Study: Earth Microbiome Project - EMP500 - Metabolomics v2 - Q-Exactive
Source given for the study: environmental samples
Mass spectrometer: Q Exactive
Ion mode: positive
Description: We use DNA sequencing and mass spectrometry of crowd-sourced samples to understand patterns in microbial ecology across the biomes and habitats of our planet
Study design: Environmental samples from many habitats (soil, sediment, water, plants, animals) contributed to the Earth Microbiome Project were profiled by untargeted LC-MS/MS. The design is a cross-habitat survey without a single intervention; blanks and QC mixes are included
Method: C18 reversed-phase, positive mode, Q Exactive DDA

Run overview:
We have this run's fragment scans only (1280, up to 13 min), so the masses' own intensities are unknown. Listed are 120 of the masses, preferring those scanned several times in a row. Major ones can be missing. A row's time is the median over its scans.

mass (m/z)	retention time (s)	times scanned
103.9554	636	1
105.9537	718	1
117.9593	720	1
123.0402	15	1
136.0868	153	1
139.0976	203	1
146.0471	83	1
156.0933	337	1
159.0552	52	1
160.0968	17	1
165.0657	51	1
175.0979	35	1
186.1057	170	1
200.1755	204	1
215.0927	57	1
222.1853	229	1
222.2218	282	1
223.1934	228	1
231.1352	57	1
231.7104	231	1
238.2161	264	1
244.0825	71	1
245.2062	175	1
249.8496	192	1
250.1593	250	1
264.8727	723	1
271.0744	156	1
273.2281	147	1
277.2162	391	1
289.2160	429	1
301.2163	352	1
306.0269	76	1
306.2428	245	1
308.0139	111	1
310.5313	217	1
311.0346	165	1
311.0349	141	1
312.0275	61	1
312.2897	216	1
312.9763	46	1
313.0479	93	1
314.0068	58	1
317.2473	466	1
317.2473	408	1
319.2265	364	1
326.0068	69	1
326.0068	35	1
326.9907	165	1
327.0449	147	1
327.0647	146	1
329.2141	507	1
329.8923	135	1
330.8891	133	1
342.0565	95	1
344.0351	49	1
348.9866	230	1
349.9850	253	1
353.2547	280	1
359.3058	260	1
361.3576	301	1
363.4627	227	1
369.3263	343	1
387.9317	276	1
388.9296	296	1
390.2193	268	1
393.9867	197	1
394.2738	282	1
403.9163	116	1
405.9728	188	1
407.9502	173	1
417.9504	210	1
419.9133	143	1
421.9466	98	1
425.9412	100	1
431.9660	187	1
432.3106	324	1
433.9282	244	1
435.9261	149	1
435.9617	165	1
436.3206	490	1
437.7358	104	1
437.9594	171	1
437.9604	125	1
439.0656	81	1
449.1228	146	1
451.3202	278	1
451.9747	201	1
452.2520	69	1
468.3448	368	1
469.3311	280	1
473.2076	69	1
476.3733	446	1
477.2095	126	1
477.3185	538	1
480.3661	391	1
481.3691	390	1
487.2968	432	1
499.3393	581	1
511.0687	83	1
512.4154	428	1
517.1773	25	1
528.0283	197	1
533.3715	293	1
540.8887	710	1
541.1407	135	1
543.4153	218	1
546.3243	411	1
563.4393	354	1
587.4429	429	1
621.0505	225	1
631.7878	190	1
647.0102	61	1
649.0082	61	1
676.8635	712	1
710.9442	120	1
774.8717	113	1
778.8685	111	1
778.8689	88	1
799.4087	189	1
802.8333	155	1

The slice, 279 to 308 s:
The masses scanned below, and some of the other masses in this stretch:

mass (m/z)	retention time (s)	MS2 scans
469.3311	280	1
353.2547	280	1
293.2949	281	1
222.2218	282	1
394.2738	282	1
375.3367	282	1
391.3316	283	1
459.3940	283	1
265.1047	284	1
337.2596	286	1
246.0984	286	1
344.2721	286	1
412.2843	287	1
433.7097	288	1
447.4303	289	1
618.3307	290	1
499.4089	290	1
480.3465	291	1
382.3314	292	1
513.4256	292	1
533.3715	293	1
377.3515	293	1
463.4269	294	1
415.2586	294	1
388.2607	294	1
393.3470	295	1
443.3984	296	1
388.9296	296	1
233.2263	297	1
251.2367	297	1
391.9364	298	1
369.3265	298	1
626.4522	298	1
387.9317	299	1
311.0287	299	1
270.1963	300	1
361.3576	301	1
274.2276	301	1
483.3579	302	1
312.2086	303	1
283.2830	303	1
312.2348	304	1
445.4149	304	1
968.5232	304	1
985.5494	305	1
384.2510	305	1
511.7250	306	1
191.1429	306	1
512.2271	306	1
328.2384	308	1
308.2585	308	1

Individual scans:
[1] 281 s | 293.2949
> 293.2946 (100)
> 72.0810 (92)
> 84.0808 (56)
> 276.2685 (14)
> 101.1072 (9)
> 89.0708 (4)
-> Losses from the precursor: NH3 to 276.2685. Assigned ions: 276.2685 C19H34N+, 101.1072 C5H13N2+, 84.0808 C5H10N+, 72.0810 C4H10N+. [M+H]+ of C19H36N2; best candidate, uncertain: CC(C)=CCCC(C)=CCCC(C)=CCNCCCCN.
Candidates for C19H36N2 [M+H]+, with the chance of each:
  CC(C)=CCCC(C)=CCCC(C)=CCNCCCCN (65%)
  none of these (35%)

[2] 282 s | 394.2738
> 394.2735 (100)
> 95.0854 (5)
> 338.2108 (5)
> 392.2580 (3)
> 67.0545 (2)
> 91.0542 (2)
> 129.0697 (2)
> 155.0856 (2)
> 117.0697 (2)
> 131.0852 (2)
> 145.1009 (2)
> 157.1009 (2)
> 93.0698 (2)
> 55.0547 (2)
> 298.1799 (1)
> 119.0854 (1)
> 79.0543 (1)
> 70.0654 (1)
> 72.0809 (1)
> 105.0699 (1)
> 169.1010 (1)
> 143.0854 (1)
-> Ion formula C26H36NO2+; adduct and structure open.

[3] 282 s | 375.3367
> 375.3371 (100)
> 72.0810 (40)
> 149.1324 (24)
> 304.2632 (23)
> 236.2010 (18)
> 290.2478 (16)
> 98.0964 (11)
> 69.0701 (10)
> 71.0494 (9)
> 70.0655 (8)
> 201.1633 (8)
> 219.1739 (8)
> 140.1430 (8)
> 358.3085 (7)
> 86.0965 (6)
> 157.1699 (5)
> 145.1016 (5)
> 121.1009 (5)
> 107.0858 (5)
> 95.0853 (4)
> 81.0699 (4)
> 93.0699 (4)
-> Peaks explained: 149.1324 C11H17+, 72.0810 C4H10N+. Likely formula C24H42N2O ([M+H]+, ion C24H43N2O+).

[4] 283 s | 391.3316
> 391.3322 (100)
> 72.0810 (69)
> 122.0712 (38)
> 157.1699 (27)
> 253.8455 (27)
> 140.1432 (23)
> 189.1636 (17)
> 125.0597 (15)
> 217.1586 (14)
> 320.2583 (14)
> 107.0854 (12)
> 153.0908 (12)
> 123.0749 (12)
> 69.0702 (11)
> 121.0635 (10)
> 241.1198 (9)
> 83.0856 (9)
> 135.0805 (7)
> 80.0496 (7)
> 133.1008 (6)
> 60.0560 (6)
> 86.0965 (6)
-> Small ions: 157.1699 C9H21N2+, 140.1432 C9H18N+, 125.0597 C7H9O2+, 122.0712 C6H8N3+, 72.0810 C4H10N+. No confident formula. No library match.

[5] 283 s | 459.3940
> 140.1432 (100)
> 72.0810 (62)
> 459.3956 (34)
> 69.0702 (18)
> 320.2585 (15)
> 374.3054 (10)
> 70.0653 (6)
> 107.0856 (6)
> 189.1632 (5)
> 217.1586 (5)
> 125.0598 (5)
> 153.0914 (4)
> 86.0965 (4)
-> Peaks explained: 140.1432 C9H18N+, 72.0810 C4H10N+, 69.0702 C5H9+. Likely formula C29H50N2O2 ([M+H]+, ion C29H51N2O2+).

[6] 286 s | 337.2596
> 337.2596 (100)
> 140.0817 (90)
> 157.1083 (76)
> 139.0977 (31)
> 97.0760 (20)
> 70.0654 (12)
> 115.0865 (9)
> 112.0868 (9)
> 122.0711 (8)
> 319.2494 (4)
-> Appears at about the same time as scan 1, and the two masses fit one molecule, C19H36N2, as [M+H]+ there and [M+2Na-H]+ here. Without that clue: Ion formula probably C18H33N4O2+.

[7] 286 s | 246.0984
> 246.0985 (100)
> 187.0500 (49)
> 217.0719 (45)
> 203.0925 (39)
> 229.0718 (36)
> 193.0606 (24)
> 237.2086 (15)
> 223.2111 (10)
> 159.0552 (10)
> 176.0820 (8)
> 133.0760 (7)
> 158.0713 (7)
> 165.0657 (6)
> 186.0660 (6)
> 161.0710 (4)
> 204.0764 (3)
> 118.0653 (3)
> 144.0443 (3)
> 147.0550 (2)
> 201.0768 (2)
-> Likely formula C11H11N5O2 ([M+H]+, ion C11H12N5O2+).
Candidates for C11H11N5O2 [M+H]+, with the chance of each:
  N=C1NC(=O)C(=C2CCNC(=O)c3[nH]ccc32)N1 (42%)
  NC1=NC(=C2CNC(=O)c3[nH]ccc3C2)C(=O)N1 (5%)
  none of these (53%)

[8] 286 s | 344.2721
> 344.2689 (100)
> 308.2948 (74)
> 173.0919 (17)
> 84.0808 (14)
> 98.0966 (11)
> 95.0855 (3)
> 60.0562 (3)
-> Losses from the precursor: HCl to 308.2948. Small ions: 98.0966 C6H12N+, 84.0808 C5H10N+. Often a marker: 84.0808 (lysine or pipecolate immonium); isomers are possible. No confident formula. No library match.

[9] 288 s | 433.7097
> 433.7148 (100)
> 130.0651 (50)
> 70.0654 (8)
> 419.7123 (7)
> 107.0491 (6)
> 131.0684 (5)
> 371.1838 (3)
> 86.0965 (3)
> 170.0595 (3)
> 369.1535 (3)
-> Small ions: 130.0651 C9H8N+, 107.0491 C7H7O+, 86.0965 C5H12N+, 70.0654 C4H8N+. Often a marker: 130.0651 (indole methylene), 70.0654 (proline immonium); isomers are possible. No confident formula. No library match.

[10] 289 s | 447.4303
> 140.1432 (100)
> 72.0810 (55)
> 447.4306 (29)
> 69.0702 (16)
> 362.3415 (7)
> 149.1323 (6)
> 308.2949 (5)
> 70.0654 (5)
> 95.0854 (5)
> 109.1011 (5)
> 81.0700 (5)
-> Assigned ions: 140.1432 C9H18N+, 72.0810 C4H10N+. Likely formula C29H54N2O ([M+H]+, ion C29H55N2O+).

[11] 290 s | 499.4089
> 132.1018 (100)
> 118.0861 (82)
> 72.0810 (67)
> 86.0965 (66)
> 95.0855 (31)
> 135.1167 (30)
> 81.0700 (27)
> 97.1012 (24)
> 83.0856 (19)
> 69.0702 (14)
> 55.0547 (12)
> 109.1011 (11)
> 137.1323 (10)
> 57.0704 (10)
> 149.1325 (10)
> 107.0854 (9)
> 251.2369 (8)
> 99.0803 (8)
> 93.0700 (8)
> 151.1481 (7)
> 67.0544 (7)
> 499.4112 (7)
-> Fragment formulas: 132.1018 C6H14NO2+, 118.0861 C5H12NO2+, 86.0965 C5H12N+, 72.0810 C4H10N+. Likely formula C28H54N2O5 ([M+H]+, ion C28H55N2O5+).

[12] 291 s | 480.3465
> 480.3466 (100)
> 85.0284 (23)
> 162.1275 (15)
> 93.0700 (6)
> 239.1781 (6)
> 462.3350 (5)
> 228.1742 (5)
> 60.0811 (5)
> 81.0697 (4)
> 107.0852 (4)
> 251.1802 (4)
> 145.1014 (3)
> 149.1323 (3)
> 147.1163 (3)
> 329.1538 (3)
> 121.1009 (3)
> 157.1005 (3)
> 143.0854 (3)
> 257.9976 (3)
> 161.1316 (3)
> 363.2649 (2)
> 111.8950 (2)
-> Assigned ions: 162.1275 C11H16N+, 85.0284 C4H5O2+. Ion formula probably C31H46NO3+.

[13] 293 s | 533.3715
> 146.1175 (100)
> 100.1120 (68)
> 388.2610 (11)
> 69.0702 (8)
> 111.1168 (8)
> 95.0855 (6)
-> Formula candidates: C27H54N2O6P+ 0.73. If right, neutral C27H53N2O6P, [M+H]+. Assuming C27H54N2O6P+: assigned product ions: 146.1175 C7H16NO2+, 100.1120 C6H14N+. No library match.

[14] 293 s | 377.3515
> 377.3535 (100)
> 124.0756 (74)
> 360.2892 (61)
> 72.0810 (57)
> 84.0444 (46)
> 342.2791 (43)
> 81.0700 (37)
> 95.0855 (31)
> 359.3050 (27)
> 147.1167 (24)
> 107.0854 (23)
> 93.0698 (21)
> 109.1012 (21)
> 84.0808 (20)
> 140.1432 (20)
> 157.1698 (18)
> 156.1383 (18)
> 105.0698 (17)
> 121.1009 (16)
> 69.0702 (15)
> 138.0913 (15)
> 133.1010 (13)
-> Ion formula probably C24H45N2O+. This ion alone may not settle the call.

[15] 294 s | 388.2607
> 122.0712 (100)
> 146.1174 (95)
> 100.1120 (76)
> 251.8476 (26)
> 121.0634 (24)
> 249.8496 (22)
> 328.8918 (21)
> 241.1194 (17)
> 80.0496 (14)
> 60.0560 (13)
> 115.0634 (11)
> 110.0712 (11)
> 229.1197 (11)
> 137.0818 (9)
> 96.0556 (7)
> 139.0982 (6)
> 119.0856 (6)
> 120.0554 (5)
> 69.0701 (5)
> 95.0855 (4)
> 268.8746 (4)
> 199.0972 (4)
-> Small ions: 146.1174 C7H16NO2+, 122.0712 C6H8N3+, 110.0712 C5H8N3+, 100.1120 C6H14N+, 80.0496 C5H6N+. No confident formula. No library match.

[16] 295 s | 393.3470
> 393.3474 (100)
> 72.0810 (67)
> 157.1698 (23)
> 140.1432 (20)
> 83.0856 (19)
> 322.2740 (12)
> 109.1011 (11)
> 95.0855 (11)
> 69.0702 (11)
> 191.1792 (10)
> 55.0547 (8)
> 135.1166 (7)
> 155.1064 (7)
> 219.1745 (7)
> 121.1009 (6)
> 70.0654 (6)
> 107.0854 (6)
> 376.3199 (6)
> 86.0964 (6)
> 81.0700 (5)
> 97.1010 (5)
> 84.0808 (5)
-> Peaks explained: 157.1698 C9H21N2+, 140.1432 C9H18N+, 72.0810 C4H10N+. Ion formula C24H45N2O2+; adduct and structure open.

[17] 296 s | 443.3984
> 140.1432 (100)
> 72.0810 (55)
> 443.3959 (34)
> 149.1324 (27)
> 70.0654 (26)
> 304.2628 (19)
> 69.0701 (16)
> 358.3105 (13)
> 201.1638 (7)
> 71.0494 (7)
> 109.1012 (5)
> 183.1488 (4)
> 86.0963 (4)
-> Fragments: 304.2628 C20H34NO+, 149.1324 C11H17+, 140.1432 C9H18N+, 72.0810 C4H10N+, 70.0654 C4H8N+, 69.0701 C5H9+. [M+H]+ of C29H50N2O; a weak lead is CC(C)=CCNCCCCN(CC=C(C)C)CC1C(C)=CCC2C(C)(C)C(=O)CCC12C or something close to it.
Candidates for C29H50N2O [M+H]+, with the chance of each:
  CC(C)=CCNCCCCN(CC=C(C)C)CC1C(C)=CCC2C(C)(C)C(=O)CCC12C (32%)
  none of these (68%)

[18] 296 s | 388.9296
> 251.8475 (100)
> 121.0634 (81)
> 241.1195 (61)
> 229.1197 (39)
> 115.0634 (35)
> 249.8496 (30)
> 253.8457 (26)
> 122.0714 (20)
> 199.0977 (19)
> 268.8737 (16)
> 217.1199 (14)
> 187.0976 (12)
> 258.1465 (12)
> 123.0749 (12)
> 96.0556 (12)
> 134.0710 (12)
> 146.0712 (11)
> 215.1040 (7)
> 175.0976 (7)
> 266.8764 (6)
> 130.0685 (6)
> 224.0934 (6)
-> Small ions: 146.0712 C8H8N3+, 134.0710 C7H8N3+, 122.0714 C6H8N3+, 96.0556 C4H6N3+. No confident formula. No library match.

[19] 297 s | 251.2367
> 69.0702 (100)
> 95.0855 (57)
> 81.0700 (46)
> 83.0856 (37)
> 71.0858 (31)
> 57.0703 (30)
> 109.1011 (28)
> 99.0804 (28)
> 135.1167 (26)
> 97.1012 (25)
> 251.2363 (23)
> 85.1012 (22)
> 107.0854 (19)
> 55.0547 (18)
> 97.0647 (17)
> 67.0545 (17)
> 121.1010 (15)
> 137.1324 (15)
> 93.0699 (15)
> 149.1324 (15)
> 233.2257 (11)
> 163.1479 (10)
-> Fragments: 95.0855 C7H11+, 81.0700 C6H9+, 69.0702 C5H9+. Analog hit: FA 16:1 | [M+H-H2O]+ | delta +14.0157 | +CH2. Ion formula C17H31O+. Most simply one more CH2 (methylated form or homolog), position undetermined. The scaffold is a hypothesis.

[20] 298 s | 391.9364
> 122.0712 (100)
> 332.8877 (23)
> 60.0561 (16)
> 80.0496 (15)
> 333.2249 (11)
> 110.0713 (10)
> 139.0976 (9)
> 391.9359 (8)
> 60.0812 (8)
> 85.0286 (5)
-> Small ions: 139.0976 C6H11N4+, 122.0712 C6H8N3+, 110.0713 C5H8N3+, 80.0496 C5H6N+, 60.0812 C3H10N+. No confident formula. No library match.

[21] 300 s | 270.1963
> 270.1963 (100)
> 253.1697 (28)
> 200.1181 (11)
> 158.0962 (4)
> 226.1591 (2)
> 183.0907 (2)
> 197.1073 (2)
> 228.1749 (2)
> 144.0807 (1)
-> Assigned product ions: 253.1697 C17H21N2+, 226.1591 C16H20N+, 200.1181 C12H14N3+, 158.0962 C11H12N+. Likely formula C17H23N3 ([M+H]+, ion C17H24N3+).

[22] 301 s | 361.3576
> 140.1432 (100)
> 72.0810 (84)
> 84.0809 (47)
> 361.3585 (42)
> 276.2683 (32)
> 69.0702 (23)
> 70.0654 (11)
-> Assigned product ions: 140.1432 C9H18N+, 72.0810 C4H10N+. Likely formula C24H44N2 ([M+H]+, ion C24H45N2+).

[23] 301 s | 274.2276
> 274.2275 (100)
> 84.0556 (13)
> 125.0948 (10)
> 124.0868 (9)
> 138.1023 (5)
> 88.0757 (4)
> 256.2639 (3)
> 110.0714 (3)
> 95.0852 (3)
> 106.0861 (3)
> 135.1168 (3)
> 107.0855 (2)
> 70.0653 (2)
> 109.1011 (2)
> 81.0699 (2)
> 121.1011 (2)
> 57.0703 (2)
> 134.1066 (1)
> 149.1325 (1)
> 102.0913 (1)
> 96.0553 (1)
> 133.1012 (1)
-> Small ions: 138.1023 C7H12N3+, 124.0868 C6H10N3+, 110.0714 C5H8N3+, 95.0852 C7H11+, 84.0556 C3H6N3+. Often a marker: 110.0714 (histidine immonium); isomers are possible. Formula candidates: C17H28N3+ 0.46. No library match.

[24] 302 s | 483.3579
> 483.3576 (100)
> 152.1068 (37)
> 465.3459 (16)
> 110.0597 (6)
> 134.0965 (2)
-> Ion formula probably C30H47N2O3+.
Candidates for C30H46N2O3 [M+H]+, with the chance of each:
  CC(CCC(=O)NCc1ccccn1)C1CCC2C3C(O)CC4CC(O)CCC4(C)C3CCC12C (14%)
  CC(CCC(=O)NCc1ccncc1)C1CCC2C3C(O)CC4CC(O)CCC4(C)C3CCC12C (6%)
  CC(CCC(=O)NCc1cccnc1)C1CCC2C3C(O)CC4CC(O)CCC4(C)C3CCC12C (5%)
  none of these (75%)

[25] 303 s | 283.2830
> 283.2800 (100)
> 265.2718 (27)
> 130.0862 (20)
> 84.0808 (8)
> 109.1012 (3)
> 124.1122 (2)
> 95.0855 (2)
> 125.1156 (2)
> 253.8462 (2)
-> Losses from the precursor: H2O to 265.2718. No confident formula. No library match.

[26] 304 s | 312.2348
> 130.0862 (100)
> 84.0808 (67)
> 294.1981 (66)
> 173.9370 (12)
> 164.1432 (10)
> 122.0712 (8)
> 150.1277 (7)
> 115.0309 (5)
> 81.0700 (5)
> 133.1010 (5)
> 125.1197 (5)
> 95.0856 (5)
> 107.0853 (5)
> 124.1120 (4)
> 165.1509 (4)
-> Small ions: 164.1432 C11H18N+, 150.1277 C10H16N+, 84.0808 C5H10N+, 81.0700 C6H9+. Often a marker: 84.0808 (lysine or pipecolate immonium); isomers are possible. No confident formula. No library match.

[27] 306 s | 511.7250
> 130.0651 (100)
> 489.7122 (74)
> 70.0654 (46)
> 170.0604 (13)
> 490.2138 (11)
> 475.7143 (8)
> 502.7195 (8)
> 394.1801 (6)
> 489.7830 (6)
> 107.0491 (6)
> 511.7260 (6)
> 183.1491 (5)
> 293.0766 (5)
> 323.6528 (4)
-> Small ions: 130.0651 C9H8N+, 107.0491 C7H7O+, 70.0654 C4H8N+. Often a marker: 130.0651 (indole methylene), 70.0654 (proline immonium); isomers are possible. No confident formula. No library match.

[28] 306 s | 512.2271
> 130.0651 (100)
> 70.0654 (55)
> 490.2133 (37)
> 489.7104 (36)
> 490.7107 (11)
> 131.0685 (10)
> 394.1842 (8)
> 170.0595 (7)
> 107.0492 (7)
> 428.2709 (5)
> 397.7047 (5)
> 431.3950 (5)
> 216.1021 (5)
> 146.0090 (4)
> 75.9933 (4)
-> Small ions: 130.0651 C9H8N+, 107.0492 C7H7O+, 70.0654 C4H8N+. Often a marker: 130.0651 (indole methylene), 70.0654 (proline immonium); isomers are possible. No confident formula. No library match.

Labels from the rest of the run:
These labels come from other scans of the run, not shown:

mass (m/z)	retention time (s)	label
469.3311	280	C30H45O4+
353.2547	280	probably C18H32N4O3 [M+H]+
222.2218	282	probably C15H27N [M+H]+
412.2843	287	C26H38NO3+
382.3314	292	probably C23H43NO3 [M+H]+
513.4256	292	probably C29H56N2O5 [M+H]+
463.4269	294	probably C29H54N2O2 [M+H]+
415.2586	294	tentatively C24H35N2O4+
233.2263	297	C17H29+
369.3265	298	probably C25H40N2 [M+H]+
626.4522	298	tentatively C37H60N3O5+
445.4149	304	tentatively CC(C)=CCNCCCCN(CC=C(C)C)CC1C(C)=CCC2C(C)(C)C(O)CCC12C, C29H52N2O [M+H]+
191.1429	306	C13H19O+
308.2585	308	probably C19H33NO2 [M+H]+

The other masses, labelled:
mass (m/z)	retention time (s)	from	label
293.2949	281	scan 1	tentatively CC(C)=CCCC(C)=CCCC(C)=CCNCCCCN, C19H36N2 [M+H]+
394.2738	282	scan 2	C26H36NO2+
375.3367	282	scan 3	probably C24H42N2O [M+H]+
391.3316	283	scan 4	unknown
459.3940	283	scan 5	probably C29H50N2O2 [M+H]+
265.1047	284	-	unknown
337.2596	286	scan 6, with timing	tentatively C18H33N4O2+, though it may just be [M+2Na-H]+ of the molecule that gives 293.2949 (tentatively CC(C)=CCCC(C)=CCCC(C)=CCNCCCCN)
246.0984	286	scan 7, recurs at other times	probably C11H11N5O2 [M+H]+ (perhaps background, or a peak's tail)
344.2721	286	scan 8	unknown
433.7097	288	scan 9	unknown
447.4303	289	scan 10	probably C29H54N2O [M+H]+
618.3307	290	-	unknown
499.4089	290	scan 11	probably C28H54N2O5 [M+H]+
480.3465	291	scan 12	tentatively C31H46NO3+
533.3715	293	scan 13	unknown
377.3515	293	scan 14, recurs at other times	tentatively C24H45N2O+ (perhaps background, or a peak's tail)
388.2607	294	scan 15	unknown
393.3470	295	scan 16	C24H45N2O2+
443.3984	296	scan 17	tentatively CC(C)=CCNCCCCN(CC=C(C)C)CC1C(C)=CCC2C(C)(C)C(=O)CCC12C or an isomer, C29H50N2O [M+H]+
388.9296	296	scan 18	unknown
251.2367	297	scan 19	C17H31O+
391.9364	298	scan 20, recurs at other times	unknown (perhaps background, or a peak's tail)
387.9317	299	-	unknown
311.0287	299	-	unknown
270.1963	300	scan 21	probably C17H23N3 [M+H]+
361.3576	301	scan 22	probably C24H44N2 [M+H]+
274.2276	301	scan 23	unknown
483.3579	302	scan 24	tentatively C30H47N2O3+
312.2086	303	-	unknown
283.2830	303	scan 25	unknown
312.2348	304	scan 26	unknown
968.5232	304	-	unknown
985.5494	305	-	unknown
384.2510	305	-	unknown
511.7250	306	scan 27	unknown
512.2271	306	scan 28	unknown
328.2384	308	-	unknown